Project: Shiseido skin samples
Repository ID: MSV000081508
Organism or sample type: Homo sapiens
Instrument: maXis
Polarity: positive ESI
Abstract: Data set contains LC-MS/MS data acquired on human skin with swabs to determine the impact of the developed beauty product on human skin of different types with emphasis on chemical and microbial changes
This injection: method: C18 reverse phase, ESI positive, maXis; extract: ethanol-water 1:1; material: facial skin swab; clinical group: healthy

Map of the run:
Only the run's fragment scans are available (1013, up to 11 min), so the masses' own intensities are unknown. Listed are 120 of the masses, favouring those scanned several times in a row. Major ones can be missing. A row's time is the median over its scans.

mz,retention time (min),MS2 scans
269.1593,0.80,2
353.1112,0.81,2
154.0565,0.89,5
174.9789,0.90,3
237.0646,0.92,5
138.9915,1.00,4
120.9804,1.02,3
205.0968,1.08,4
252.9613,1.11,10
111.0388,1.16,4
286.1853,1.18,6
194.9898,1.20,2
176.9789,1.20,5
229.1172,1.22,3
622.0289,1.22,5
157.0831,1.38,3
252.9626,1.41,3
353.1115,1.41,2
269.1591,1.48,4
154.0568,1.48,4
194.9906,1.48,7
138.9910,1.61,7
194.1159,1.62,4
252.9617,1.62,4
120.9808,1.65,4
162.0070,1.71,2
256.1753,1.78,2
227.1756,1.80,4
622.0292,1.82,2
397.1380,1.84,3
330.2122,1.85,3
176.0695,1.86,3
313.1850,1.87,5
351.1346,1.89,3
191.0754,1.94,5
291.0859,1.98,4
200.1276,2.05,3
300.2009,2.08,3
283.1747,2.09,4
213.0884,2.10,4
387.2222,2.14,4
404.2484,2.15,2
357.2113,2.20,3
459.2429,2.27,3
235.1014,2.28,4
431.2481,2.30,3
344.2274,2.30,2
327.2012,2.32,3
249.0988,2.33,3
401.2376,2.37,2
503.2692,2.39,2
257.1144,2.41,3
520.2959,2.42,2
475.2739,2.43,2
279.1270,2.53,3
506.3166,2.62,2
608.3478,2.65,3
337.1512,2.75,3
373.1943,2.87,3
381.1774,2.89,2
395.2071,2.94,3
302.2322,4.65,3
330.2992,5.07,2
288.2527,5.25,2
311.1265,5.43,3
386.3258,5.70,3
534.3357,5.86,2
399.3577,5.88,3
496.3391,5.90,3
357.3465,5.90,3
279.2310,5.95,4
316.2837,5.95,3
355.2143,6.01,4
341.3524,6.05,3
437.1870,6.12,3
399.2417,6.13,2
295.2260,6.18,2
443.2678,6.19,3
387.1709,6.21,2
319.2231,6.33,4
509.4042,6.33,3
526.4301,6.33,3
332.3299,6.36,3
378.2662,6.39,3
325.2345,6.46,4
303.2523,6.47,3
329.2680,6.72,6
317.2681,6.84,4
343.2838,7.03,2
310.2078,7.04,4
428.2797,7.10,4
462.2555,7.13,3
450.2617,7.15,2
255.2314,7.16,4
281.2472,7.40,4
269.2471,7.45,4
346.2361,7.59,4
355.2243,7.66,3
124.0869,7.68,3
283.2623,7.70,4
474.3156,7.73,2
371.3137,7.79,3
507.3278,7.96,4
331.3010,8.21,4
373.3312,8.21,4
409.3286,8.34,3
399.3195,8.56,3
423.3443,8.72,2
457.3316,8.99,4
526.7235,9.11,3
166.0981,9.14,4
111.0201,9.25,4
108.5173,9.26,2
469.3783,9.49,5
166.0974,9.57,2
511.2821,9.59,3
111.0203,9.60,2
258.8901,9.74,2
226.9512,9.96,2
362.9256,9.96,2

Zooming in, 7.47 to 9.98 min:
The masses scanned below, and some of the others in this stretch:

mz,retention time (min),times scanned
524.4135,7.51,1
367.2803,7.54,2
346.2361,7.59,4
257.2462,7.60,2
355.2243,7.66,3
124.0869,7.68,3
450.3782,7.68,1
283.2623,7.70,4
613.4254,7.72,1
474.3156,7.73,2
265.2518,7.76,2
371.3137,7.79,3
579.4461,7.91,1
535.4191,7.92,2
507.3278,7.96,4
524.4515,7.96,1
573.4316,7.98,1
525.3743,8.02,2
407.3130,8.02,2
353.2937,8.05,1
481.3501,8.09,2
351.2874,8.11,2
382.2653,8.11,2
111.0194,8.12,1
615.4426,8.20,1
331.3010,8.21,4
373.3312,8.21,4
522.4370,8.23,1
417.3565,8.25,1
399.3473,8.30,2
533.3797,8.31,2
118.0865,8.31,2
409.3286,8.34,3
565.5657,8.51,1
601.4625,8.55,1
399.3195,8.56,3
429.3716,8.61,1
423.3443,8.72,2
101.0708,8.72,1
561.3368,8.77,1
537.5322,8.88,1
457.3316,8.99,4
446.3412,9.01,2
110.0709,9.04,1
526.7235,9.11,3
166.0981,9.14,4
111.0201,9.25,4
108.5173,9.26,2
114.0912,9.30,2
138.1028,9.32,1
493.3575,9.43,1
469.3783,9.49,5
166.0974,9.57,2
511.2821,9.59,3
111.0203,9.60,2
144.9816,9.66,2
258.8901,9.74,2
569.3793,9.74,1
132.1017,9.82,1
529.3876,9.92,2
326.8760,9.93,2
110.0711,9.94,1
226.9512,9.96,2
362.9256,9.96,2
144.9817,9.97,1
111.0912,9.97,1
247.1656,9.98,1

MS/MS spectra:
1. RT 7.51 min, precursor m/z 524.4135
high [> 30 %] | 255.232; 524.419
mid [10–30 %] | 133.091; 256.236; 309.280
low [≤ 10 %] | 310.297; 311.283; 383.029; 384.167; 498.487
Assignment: Likely formula C27H54O8 ([M+NH4]+, ion C27H58NO8+). This scan alone may not settle the call. (p = 0.91).
Structure candidates for C27H54O8 [M+NH4]+, most likely first: CCCCCCCCCCCCCC(=O)OCCOCCOCCOCCOCCOCCOC (in silico) (0.21) | not listed (0.79)
Fragment ions: 524.419 C27H58NO8+ (precursor) | 255.232 C16H31O2+

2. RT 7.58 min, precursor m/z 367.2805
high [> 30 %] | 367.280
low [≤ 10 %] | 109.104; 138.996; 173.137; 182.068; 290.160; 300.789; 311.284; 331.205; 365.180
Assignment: Tentative composition C20H40NaO4+. Another ion of the same compound would help confirm this.

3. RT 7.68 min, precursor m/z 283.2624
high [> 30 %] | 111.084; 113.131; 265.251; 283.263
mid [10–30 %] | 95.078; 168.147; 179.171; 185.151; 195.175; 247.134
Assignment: Likely formula C18H34O2 ([M+H]+, ion C18H35O2+). Some main peaks are unassigned, so the spectrum may be mixed.

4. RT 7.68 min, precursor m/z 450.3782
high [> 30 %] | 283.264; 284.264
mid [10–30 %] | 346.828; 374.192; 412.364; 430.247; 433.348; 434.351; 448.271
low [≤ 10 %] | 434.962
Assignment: Ion formula C24H52NO6+; adduct and structure open. Some main peaks are unassigned, so the spectrum may be mixed.

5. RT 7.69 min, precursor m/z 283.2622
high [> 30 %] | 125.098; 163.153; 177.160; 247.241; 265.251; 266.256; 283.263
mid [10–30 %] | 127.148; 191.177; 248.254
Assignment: Ion formula C18H35O2+; adduct and structure open.

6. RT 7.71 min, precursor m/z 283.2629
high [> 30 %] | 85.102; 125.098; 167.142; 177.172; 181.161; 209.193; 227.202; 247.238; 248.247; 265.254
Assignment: Ion formula C18H35O2+; adduct and structure open.

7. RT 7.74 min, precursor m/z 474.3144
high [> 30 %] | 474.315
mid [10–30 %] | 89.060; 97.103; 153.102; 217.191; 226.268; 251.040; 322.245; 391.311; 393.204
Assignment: Small ions: 97.103 C7H13+, 89.060 C4H9O2+. Often a marker: 89.060 (polyethylene glycol unit); isomers are possible.

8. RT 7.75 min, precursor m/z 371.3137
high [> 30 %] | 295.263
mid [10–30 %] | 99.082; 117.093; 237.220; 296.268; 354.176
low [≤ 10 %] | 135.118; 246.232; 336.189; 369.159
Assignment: Ranked ion formulas (unconfirmed): C22H43O4+, score 0.29. Small ions: 135.118 C10H15+, 117.093 C6H13O2+, 99.082 C6H11O+.

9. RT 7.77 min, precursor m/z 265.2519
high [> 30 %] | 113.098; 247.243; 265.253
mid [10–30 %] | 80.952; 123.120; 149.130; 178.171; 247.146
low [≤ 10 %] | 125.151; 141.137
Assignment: Ion formula C18H33O+; adduct and structure open. This scan alone may not settle the call. (p = 0.93).
Fragment ions: 265.253 C18H33O+ (precursor) | 247.243 C18H31+ loss of H2O | 113.098 C7H13O+ loss of C11H20

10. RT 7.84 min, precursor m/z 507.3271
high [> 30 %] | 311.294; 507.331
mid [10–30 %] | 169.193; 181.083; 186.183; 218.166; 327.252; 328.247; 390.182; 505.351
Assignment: Tentative composition C27H48NaO7+. This scan alone may not settle the call.

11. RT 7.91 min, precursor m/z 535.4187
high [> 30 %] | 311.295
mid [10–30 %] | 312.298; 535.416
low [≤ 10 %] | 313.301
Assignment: Likely formula C29H58O8 ([M+H]+, ion C29H59O8+). (p = 0.80). Class: Glycerolipids.
Structure candidates for C29H58O8 [M+H]+, most likely first: CCCCCCCCCCCCCCCCCC(=O)OCCOCC(O)COCCOCCOCCO (in silico) (0.15) | not listed (0.85)
Fragment ions: 535.416 C29H59O8+ (precursor) | 311.295 C20H39O2+

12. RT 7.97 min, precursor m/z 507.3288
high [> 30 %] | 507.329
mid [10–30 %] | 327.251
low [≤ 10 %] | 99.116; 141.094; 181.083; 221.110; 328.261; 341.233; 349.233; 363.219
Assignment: Tentative composition C27H48NaO7+. (p = 0.78).
Fragment ions: 507.329 C27H48NaO7+ (precursor) | 349.233 C19H34NaO4+ loss of C8H14O3 | 181.083 C8H14NaO3+ | 99.116 C7H15+

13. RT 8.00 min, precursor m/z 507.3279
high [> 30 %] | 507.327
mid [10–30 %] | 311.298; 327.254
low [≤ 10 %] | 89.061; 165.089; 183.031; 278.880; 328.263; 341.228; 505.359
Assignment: Tentative composition C27H48NaO7+. This scan alone may not settle the call. (p = 0.76).
Fragment ions: 507.327 C27H48NaO7+ (precursor) | 341.228 C17H34NaO5+ loss of C10H14O2 | 311.298 C20H39O2+ loss of C7H9NaO5 | 183.031 C8H7O5+

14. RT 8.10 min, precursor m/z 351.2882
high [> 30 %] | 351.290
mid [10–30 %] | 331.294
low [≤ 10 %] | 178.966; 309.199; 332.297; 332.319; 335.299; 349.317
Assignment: Ion formula C20H40NaO3+; adduct and structure open. Another ion of the same compound would help confirm this.

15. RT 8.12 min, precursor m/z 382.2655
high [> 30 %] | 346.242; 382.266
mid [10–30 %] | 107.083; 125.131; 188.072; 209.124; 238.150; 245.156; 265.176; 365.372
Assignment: Neutral losses: 2 H2O to 346.242. Small ions: 125.131 C9H17+.

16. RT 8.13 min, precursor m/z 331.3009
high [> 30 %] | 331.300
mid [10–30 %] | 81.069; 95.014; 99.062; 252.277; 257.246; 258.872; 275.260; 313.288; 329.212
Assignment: Neutral losses: H2O to 313.288.

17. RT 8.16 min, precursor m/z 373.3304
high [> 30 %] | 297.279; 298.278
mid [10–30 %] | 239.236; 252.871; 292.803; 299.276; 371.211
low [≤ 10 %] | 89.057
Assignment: Tentative composition C22H45O4+. This scan alone may not settle the call. (p = 0.69).
Fragment ions: 297.279 C19H37O2+ loss of C3H8O2 | 239.236 C16H31O+ loss of C6H14O3

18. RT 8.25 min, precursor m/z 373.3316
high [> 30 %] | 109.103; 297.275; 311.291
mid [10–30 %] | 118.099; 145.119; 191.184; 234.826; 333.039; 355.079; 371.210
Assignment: Ion formula C22H45O4+; adduct and structure open. This scan alone may not settle the call. Some main peaks are unassigned, so the spectrum may be mixed.

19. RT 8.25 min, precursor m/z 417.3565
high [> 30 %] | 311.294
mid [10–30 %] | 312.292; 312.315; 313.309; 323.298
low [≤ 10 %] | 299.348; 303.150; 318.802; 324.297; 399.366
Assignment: Likely formula C24H48O5 ([M+H]+, ion C24H49O5+). (p = 0.90). Class: Fatty Acyls. This scan alone may not settle the call.
Structure candidates for C24H48O5 [M+H]+, most likely first: 2-[2-(2-hydroxyethoxy)ethoxy]ethyl octadecanoate, CCCCCCCCCCCCCCCCCC(=O)OCCOCCOCCO (0.39) | 2-[2-(2-hydroxyethoxy)ethoxy]ethyl 16-methylheptadecanoate, CC(C)CCCCCCCCCCCCCCC(=O)OCCOCCOCCO (0.05) | not listed (0.56)
Fragment ions: 323.298 C21H39O2+ | 313.309 C20H41O2+ loss of C4H8O3 | 311.294 C20H39O2+ loss of C4H10O3

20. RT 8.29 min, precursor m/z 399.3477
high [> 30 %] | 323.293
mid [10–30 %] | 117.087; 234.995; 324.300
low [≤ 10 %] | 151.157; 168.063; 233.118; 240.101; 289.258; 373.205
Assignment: Tentative composition C24H47O4+. (p = 0.70). Class: Fatty Acyls.
Structure candidates for C24H46O4 [M+H]+, most likely first: Dilauroyl peroxide, CCCCCCCCCCCC(=O)OOC(=O)CCCCCCCCCCC (0.11) | 2-(2-methoxyethoxy)ethyl 8-(2-octylcyclopropyl)octanoate, CCCCCCCCC1CC1CCCCCCCC(=O)OCCOCCOC (0.05) | 1-(2-hydroxypropoxy)propan-2-yl (Z)-octadec-9-enoate, CCCCCCCCC=CCCCCCCCC(=O)OC(C)COCC(C)O (0.03) | not listed (0.81)
Fragment ions: 323.293 C21H39O2+ loss of C3H8O2

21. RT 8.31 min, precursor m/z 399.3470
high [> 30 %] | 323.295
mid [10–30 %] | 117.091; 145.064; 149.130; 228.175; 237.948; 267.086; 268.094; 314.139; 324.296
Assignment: Likely formula C24H46O4 ([M+H]+, ion C24H47O4+).

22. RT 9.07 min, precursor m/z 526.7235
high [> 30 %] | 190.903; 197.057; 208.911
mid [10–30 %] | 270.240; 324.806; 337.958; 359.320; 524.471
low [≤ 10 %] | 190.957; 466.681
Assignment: Reads as inorganic or metal-containing ion. This scan alone may not settle the call. (p = 0.72)

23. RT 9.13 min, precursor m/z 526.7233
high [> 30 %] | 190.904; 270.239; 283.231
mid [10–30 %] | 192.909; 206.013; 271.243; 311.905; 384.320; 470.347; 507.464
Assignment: Reads as inorganic or metal-containing ion. This scan alone may not settle the call. (p = 0.67)

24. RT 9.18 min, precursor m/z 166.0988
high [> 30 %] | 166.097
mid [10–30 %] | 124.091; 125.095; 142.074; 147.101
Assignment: Tentative composition C8H12N3O+. This scan alone may not settle the call.

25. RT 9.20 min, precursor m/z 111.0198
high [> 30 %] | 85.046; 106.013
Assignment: Tentative composition C2H8O3P+. This scan alone may not settle the call.

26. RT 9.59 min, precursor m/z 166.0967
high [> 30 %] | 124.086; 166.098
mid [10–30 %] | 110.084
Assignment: Likely formula C8H11N3O ([M+H]+, ion C8H12N3O+). (p = 0.88). Class: Organonitrogen compounds. This scan alone may not settle the call.
Fragment ions: 166.098 C8H12N3O+ (precursor) | 124.086 C6H10N3+ loss of C2H2O

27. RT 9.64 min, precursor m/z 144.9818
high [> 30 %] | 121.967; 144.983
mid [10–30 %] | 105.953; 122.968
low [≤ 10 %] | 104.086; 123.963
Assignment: Tentative composition C2H7ClO3P+.

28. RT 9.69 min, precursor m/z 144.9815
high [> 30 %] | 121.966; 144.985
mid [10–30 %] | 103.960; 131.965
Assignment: Reads as inorganic or metal-containing ion. (p = 0.80)

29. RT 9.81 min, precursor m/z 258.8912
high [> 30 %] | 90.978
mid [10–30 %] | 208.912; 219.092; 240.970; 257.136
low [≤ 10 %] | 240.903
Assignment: Likely salt cluster ion: CH5O4Cl2Na3K+. This scan alone may not settle the call. (p = 0.93)

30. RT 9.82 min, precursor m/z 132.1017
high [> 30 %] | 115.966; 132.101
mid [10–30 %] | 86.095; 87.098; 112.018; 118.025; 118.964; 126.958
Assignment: Likely formula C6H13NO2 ([M+H]+, ion C6H14NO2+). Some main peaks are unassigned, so the spectrum may be mixed.

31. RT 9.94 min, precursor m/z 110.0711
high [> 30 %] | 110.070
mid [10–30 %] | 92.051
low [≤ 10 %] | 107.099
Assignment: Tentative composition C5H8N3+. This scan alone may not settle the call.

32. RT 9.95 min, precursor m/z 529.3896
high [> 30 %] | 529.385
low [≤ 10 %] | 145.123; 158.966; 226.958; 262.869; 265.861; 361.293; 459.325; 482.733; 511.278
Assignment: Tentative composition C33H53O5+. Another ion of the same compound would help confirm this.

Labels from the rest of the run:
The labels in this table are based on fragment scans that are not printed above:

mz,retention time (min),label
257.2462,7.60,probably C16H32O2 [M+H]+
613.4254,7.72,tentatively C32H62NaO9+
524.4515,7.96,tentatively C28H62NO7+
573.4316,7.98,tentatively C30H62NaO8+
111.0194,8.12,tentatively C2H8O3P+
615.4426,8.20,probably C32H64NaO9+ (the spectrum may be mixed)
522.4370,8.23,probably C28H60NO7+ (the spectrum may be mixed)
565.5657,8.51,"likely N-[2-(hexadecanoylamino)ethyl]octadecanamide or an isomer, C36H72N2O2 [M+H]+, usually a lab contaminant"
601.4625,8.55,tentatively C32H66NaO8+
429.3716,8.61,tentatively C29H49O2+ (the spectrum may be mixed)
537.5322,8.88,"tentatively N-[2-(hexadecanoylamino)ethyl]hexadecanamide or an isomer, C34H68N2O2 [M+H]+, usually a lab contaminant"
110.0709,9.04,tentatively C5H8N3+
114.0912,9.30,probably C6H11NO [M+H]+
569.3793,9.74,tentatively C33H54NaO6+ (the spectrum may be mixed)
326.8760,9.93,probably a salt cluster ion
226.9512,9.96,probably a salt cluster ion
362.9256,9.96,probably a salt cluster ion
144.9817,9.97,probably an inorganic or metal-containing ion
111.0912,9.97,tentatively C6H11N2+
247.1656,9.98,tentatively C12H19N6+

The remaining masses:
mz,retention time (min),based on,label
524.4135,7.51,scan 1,probably C27H54O8 [M+NH4]+
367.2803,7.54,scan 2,tentatively C20H40NaO4+
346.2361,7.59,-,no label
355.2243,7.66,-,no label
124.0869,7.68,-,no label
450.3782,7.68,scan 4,probably C24H52NO6+ (the spectrum may be mixed)
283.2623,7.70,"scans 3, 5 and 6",probably C18H34O2 [M+H]+ (the spectrum may be mixed)
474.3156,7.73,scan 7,no label
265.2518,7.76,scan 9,probably C18H33O+
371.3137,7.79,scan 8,no label
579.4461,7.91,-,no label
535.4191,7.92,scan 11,probably C29H58O8 [M+H]+
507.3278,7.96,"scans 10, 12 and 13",tentatively C27H48NaO7+
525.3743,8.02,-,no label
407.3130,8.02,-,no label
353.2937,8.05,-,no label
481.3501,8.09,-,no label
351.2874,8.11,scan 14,probably C20H40NaO3+
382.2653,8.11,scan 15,no label
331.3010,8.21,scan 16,no label
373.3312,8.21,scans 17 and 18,tentatively C22H45O4+
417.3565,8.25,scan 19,probably C24H48O5 [M+H]+
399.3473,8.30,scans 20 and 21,probably C24H46O4 [M+H]+
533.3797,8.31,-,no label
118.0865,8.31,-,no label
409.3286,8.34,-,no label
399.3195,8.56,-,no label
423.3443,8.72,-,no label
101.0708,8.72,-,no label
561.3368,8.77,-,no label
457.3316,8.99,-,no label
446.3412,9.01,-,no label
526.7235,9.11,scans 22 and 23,probably an inorganic or metal-containing ion
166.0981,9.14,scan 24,tentatively C8H12N3O+
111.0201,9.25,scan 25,tentatively C2H8O3P+
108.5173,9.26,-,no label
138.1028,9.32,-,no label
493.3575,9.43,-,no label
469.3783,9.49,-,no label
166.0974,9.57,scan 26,probably C8H11N3O [M+H]+
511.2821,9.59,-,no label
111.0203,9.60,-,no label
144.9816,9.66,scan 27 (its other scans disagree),tentatively C2H7ClO3P+
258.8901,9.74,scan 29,probably a salt cluster ion
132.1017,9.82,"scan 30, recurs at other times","probably C6H13NO2 [M+H]+ (the spectrum may be mixed) (perhaps background, or a peak's tail)"
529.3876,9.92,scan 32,tentatively C33H53O5+
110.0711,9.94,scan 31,tentatively C5H8N3+